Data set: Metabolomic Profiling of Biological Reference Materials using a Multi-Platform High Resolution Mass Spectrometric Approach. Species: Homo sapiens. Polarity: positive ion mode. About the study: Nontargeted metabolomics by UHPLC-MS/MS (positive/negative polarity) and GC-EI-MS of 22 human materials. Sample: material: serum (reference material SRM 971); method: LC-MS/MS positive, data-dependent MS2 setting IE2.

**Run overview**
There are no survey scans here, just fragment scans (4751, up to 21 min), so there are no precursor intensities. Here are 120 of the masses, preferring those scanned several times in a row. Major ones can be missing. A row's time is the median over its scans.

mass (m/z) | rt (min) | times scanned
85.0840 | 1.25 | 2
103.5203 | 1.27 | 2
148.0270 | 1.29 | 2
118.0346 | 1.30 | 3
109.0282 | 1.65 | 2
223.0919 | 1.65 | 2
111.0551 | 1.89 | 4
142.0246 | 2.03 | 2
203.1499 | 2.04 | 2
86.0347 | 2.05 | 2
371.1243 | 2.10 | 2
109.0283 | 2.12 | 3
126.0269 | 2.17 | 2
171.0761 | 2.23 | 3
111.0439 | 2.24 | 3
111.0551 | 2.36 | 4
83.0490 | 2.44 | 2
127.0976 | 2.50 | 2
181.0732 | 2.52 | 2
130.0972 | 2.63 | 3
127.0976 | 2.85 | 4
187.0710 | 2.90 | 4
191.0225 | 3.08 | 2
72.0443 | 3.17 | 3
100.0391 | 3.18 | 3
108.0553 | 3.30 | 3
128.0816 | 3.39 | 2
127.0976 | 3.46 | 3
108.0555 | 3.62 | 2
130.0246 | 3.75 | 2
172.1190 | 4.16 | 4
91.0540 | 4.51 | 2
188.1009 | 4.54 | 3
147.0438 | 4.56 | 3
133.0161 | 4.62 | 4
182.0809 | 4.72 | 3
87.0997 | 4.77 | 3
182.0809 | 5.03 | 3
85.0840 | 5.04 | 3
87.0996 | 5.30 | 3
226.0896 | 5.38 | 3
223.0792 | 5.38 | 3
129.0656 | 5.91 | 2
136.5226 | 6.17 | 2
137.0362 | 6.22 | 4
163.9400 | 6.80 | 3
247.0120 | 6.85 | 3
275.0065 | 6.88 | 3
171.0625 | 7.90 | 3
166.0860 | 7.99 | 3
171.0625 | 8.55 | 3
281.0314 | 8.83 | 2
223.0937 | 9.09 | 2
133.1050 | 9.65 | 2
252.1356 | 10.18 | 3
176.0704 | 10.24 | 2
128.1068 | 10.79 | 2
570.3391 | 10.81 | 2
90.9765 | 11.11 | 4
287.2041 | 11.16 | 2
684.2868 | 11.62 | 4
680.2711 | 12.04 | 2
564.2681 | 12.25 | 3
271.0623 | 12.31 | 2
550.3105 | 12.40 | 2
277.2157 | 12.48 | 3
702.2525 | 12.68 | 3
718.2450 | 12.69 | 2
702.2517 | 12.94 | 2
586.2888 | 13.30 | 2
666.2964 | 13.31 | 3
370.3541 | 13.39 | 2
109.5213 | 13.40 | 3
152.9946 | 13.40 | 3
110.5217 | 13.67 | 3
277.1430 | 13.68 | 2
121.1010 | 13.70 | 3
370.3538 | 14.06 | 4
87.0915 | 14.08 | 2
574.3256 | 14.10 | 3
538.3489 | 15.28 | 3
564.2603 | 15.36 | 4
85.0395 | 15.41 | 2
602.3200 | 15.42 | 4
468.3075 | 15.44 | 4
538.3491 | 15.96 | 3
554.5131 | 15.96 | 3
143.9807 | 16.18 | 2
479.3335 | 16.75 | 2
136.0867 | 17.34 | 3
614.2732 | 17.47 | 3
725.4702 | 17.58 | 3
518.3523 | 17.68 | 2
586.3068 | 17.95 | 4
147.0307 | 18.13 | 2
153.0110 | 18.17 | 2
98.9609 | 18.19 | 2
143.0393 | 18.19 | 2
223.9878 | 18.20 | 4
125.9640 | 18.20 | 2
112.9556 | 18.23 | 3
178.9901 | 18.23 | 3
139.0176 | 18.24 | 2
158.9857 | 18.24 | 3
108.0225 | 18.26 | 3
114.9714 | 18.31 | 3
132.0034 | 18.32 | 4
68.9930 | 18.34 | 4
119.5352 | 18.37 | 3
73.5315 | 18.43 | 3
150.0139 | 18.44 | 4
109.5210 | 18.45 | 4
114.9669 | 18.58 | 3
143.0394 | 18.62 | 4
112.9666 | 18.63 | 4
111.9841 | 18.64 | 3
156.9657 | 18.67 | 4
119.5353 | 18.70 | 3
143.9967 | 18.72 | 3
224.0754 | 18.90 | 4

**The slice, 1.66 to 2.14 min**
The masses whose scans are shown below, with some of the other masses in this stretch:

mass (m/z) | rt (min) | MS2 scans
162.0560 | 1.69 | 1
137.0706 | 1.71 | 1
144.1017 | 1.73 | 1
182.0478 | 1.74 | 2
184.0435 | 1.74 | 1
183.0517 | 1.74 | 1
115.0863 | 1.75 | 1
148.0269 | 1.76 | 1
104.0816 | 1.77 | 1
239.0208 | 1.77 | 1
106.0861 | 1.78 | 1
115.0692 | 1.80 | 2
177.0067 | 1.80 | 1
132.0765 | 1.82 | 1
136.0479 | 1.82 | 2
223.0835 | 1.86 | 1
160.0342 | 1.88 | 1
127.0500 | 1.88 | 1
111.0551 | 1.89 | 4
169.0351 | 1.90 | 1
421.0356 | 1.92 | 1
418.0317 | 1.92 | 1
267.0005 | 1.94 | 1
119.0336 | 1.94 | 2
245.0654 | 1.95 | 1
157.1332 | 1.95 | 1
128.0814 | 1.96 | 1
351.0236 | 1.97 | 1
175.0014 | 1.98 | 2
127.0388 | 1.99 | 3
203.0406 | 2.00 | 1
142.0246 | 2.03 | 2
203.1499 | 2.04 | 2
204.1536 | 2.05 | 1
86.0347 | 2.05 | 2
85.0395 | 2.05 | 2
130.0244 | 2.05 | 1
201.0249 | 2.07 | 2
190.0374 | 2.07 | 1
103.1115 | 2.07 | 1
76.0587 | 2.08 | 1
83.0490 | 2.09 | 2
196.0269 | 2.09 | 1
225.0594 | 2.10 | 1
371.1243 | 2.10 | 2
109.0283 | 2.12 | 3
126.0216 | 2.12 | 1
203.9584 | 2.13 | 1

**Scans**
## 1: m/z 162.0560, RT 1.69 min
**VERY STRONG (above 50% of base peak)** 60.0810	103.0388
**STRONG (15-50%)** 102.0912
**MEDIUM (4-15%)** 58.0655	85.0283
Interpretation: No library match. Formula: undetermined.

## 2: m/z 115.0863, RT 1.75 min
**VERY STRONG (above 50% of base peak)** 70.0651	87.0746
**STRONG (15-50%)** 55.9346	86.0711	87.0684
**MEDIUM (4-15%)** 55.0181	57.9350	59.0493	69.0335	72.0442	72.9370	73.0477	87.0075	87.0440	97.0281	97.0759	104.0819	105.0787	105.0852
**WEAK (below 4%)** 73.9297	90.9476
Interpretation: Likely formula C5H10N2O ([M+H]+, ion C5H11N2O+). Confidence 0.92. Class: Carboxylic acids and derivatives.
Possible structures (probability):
- 0.12 Ornithine, NCCCC(N)C(=O)O as [M+H-H2O]+
- 0.09 prolinamide, NC(=O)C1CCCN1 as [M+H]+
- 0.08 3-aminopiperidin-2-one, NC1CCCNC1=O as [M+H]+
- 0.71 other
Fragment ions:
- 55.0181: C3H3O+ (loss of C2H8N2)
- 59.0493: C3H7O+ (loss of C2H4N2)
- 69.0335: C4H5O+ (loss of CH6N2)
- 70.0651: C4H8N+ (loss of CH3NO)
- 72.0442: C3H6NO+ (loss of C2H5N)
- 97.0759: C5H9N2+ (loss of H2O)

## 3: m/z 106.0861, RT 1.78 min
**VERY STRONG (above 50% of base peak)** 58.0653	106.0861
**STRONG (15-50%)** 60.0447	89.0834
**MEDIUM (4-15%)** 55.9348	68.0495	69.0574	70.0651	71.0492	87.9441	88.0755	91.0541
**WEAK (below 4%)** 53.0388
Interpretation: Likely formula C4H11NO2 ([M+H]+, ion C4H12NO2+). Confidence 0.88.
Possible structures for C4H11NO2 [M+H]+ (probability):
- 0.49 2-hydroxy-N,N-dimethylethanamine oxide, C[N+](C)([O-])CCO
- 0.51 other
Fragment ions:
- 58.0653: C3H8N+ (loss of CH4O2)
- 60.0447: C2H6NO+ (loss of C2H6O)
- 70.0651: C4H8N+ (loss of 2 H2O)
- 71.0492: C4H7O+ (loss of H2O + NH3)
- 88.0755: C4H10NO+ (loss of H2O)
- 106.0861: C4H12NO2+ precursor

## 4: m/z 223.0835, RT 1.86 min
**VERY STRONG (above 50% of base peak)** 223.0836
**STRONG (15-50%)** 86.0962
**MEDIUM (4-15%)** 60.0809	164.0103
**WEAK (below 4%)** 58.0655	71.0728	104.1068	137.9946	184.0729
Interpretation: Likely formula C7H16N2O4P ([M]+, ion C7H16N2O4P+). Confidence 0.95.
Possible structures for C7H16N2O4P [M]+ (probability):
- 0.23 C[N+](C)(C)CCOP(=O)(O)OCC#N (in silico)
- 0.77 other
Fragment ions:
- 60.0809: C3H10N+
- 86.0962: C5H12N+
- 164.0103: C4H7NO4P+ (loss of C3H9N)
- 184.0729: C5H15NO4P+ (loss of C2HN)
- 223.0836: C7H16N2O4P+ precursor

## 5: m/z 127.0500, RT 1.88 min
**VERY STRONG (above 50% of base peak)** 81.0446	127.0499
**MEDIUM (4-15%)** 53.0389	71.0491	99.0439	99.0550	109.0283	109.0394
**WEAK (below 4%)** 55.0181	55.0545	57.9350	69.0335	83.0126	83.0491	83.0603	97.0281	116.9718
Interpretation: Likely formula C5H6N2O2 ([M+H]+, ion C5H7N2O2+). Confidence 0.99.
Possible structures for C5H6N2O2 [M+H]+ (probability):
- 0.38 4-imidazoleacetic acid, O=C(O)Cc1cnc[nH]1
- 0.07 4,5-dihydropyrimidine-4-carboxylic acid, O=C(O)C1CC=NC=N1
- 0.55 other
Fragment ions:
- 53.0389: C4H5+ (loss of CH2N2O2)
- 71.0491: C4H7O+ (loss of CN2O)
- 81.0446: C4H5N2+ (loss of CH2O2)
- 99.0550: C4H7N2O+ (loss of CO)
- 109.0394: C5H5N2O+ (loss of H2O)
- 127.0499: C5H7N2O2+ precursor

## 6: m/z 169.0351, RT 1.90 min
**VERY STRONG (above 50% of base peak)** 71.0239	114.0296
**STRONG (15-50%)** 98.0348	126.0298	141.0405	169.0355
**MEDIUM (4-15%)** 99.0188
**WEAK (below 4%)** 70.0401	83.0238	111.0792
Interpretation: Tentatively Uric acid, O=c1[nH]c(=O)c2[nH]c(O)nc2[nH]1 (C5H4N4O3, [M+H]+). Confidence 0.58.
Possible structures for C5H4N4O3 [M+H]+ (probability):
- 0.58 Uric acid, O=c1[nH]c(=O)c2[nH]c(O)nc2[nH]1
- 0.04 2,4-dihydro-1H-pyrazolo[4,3-d]pyrimidine-3,5,7-trione, O=c1[nH]c(=O)c2[nH][nH]c(=O)c2[nH]1
- 0.03 2-(1,2,4-oxadiazol-5-yl)imidazolidine-4,5-dione, O=C1NC(c2ncno2)NC1=O
- 0.35 other
Fragment ions:
- 71.0239: C2H3N2O+ (loss of C3H2N2O2)
- 98.0348: C3H4N3O+ (loss of C2HNO2)
- 99.0188: C3H3N2O2+ (loss of C2H2N2O)
- 114.0296: C3H4N3O2+ (loss of C2HNO)
- 126.0298: C4H4N3O2+ (loss of HNCO)
- 141.0405: C4H5N4O2+ (loss of CO)
- 169.0355: C5H5N4O3+ precursor

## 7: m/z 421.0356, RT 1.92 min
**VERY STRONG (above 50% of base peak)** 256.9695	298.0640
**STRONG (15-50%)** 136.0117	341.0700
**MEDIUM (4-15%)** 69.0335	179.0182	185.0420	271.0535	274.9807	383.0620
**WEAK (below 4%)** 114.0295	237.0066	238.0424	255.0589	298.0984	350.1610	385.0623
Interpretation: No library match. Formula candidates: C10H15N4NaO11P+, score 0.68. If right, neutral C10H15N4O11P, [M+Na]+. Assuming C10H15N4NaO11P+: assigned ions: 341.0700 C10H14N4NaO8+, 298.0640 C9H13N3NaO7+, 274.9807 C6H4N4O7P+, 271.0535 C8H12N2NaO7+, 256.9695 C5H6O10P+, 185.0420 C6H10NaO5+, 136.0117 C3H3N3NaO2+, 69.0335 C4H5O+. Mass differences fit HPO3 to 341.0700.

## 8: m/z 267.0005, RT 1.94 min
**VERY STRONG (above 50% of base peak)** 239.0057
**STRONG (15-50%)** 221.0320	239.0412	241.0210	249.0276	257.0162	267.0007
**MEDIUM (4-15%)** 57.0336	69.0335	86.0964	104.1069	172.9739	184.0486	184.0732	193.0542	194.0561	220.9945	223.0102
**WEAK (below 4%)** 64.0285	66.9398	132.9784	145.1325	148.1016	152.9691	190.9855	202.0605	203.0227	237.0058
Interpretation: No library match. Formula: undetermined. Mass differences fit CO to 239.0057, CO2 to 223.0102, CH2O2 to 220.9945.

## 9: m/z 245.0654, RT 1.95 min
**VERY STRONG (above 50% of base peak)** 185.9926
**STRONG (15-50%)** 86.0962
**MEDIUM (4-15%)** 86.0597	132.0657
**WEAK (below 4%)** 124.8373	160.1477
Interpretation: Composition C7H15N2NaO4P+; not identified further. This ion alone may not settle the call. Confidence 0.91.
Fragment ions:
- 86.0597: C4H8NO+
- 86.0962: C5H12N+
- 185.9926: C4H6NNaO4P+ (loss of C3H9N)

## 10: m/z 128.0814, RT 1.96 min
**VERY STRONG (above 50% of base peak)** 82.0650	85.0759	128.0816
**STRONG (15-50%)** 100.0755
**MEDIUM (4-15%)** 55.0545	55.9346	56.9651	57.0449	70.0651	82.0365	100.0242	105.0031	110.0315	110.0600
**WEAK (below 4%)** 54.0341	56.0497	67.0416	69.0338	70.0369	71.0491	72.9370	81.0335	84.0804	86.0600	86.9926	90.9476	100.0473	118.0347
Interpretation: Composition C5H10N3O+; not identified further.

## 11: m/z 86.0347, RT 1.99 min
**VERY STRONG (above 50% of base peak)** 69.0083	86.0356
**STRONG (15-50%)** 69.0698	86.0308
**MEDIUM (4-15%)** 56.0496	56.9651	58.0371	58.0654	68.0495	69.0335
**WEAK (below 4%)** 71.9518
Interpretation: Likely formula C2H3N3O ([M+H]+, ion C2H4N3O+). Confidence 0.95.
Possible structures for C2H3N3O [M+H]+ (probability):
- 0.17 N=c1cn[nH]o1
- 0.03 cyanourea, N#CNC(N)=O
- 0.80 other
Fragment ions:
- 69.0083: C2HN2O+ (loss of NH3)
- 86.0356: C2H4N3O+ precursor

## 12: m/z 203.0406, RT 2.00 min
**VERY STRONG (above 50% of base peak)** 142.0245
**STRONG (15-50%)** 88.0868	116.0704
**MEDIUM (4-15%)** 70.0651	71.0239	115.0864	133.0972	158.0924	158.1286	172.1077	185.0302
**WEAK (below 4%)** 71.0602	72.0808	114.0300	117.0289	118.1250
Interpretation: Composition C5H7N4O5+; not identified further. This ion alone may not settle the call. Confidence 0.94.
Fragment ions:
- 71.0239: C2H3N2O+
- 142.0245: C4H4N3O3+ (loss of CH3NO2)
- 185.0302: C5H5N4O4+ (loss of H2O)

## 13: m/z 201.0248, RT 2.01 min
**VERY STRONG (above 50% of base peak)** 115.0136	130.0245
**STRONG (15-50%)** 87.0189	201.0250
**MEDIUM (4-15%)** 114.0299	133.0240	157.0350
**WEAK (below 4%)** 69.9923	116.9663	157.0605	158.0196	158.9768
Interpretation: Likely formula C5H4N4O5 ([M+H]+, ion C5H5N4O5+). Confidence 0.87.
Fragment ions:
- 87.0189: C2H3N2O2+
- 114.0299: C3H4N3O2+ (loss of C2HNO3)
- 115.0136: C3H3N2O3+ (loss of C2H2N2O2)
- 130.0245: C3H4N3O3+ (loss of C2HNO2)
- 133.0240: C3H5N2O4+ (loss of C2N2O)
- 157.0350: C4H5N4O3+ (loss of CO2)
- 201.0250: C5H5N4O5+ precursor

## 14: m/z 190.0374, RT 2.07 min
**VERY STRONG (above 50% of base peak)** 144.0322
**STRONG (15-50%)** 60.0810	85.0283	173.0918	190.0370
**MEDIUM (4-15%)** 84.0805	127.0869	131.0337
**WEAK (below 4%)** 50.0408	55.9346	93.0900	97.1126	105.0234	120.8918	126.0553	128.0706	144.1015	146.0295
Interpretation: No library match. Formula candidates: C6H9ClN3O2+, score 0.14. Mass differences fit CH2O2 to 144.0322. Small ions: 85.0283 C4H5O2+.

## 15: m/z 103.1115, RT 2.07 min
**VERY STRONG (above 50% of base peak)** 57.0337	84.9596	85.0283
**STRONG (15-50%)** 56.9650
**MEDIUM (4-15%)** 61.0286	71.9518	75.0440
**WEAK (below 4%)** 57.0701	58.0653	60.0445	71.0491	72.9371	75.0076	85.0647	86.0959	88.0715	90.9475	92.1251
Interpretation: Likely formula C6H14O ([M+H]+, ion C6H15O+). Much of the strong signal is not assigned to this ion.

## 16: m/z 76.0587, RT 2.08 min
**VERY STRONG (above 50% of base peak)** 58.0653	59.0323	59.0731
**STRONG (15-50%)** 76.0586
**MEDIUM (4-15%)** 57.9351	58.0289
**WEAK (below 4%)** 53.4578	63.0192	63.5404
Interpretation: Composition C2H7N2O+; not identified further. What was isolated is the M+1 isotope of that ion.

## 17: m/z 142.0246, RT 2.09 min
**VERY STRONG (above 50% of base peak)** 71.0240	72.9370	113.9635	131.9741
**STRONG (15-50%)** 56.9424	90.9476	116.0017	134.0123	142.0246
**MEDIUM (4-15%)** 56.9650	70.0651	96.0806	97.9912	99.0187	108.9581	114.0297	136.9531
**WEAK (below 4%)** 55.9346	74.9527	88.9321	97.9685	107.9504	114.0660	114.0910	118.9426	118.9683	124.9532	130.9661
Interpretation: Likely inorganic or metal-containing ion. Confidence 0.80.

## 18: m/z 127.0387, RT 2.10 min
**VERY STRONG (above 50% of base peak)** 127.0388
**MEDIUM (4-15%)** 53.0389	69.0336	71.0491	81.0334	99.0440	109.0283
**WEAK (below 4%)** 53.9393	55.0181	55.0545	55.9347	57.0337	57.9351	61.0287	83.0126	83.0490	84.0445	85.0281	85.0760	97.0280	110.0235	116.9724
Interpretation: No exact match. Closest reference: patulin, O=C1C=C2C(=CCOC2O)O1 ([M+H]+ 155.0339), shifted by -27.9949 (-CO). Likely C6H6O3, observed as [M+H]+. Treat the relationship as a lead only.
Fragment ions:
- 53.0389: C4H5+ (loss of C2H2O3)
- 55.0181: C3H3O+ (loss of C3H4O2)
- 55.0545: C4H7+ (loss of C2O3)
- 57.0337: C3H5O+ (loss of C3H2O2)
- 71.0491: C4H7O+ (loss of C2O2)
- 81.0334: C5H5O+ (loss of CH2O2)
- 83.0126: C4H3O2+ (loss of C2H4O)
- 83.0490: C5H7O+ (loss of CO2)
- 85.0281: C4H5O2+ (loss of C2H2O)
- 99.0440: C5H7O2+ (loss of CO)
- 109.0283: C6H5O2+ (loss of H2O)
- 127.0388: C6H7O3+ precursor

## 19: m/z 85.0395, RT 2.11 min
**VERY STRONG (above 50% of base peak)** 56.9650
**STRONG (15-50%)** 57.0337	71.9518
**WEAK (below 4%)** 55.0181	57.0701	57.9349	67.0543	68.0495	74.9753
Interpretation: Composition C3H5N2O+; not identified further. Possibly formed in the source.

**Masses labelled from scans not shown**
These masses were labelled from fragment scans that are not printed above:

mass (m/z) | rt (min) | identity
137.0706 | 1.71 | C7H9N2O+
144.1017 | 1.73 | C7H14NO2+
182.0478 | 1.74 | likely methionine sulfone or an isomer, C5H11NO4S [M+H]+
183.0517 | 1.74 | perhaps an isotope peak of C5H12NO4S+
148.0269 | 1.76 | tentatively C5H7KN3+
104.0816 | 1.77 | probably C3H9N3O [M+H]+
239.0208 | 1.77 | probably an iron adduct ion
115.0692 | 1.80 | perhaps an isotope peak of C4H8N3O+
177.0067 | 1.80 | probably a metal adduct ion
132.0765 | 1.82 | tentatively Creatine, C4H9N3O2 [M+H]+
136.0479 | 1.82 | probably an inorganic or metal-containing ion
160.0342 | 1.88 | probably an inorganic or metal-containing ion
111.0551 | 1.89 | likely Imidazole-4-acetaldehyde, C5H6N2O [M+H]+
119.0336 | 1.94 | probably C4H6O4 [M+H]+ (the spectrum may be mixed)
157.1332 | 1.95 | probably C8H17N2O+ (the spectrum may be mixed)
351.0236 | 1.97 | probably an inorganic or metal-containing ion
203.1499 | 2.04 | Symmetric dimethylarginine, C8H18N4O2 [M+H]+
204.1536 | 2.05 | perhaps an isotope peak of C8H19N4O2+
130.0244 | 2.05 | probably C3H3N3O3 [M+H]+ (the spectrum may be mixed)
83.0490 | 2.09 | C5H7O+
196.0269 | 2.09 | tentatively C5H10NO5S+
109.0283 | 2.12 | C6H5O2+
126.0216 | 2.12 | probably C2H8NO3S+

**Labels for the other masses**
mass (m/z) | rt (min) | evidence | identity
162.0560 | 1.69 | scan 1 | no label
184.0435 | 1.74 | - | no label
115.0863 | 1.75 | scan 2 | probably C5H10N2O [M+H]+
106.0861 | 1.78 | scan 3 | probably C4H11NO2 [M+H]+
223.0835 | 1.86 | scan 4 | probably C7H16N2O4P [M]+
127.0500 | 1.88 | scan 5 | probably C5H6N2O2 [M+H]+
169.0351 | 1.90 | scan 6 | tentatively Uric acid, C5H4N4O3 [M+H]+
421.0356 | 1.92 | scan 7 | no label
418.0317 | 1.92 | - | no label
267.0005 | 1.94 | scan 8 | no label
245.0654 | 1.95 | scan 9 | probably C7H15N2NaO4P+
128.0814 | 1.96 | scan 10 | probably C5H10N3O+
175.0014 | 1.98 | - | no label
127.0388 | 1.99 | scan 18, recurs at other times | probably C6H6O3 [M+H]+ (perhaps background, or a peak's tail)
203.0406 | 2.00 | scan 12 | probably C5H7N4O5+
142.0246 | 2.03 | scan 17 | probably an inorganic or metal-containing ion
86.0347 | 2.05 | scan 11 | probably C2H3N3O [M+H]+
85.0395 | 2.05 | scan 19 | probably C3H5N2O+
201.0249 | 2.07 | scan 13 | probably C5H4N4O5 [M+H]+
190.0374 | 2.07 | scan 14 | no label
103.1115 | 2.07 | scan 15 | probably C6H14O [M+H]+ (the spectrum may be mixed)
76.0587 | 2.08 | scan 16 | perhaps an isotope peak of C2H7N2O+
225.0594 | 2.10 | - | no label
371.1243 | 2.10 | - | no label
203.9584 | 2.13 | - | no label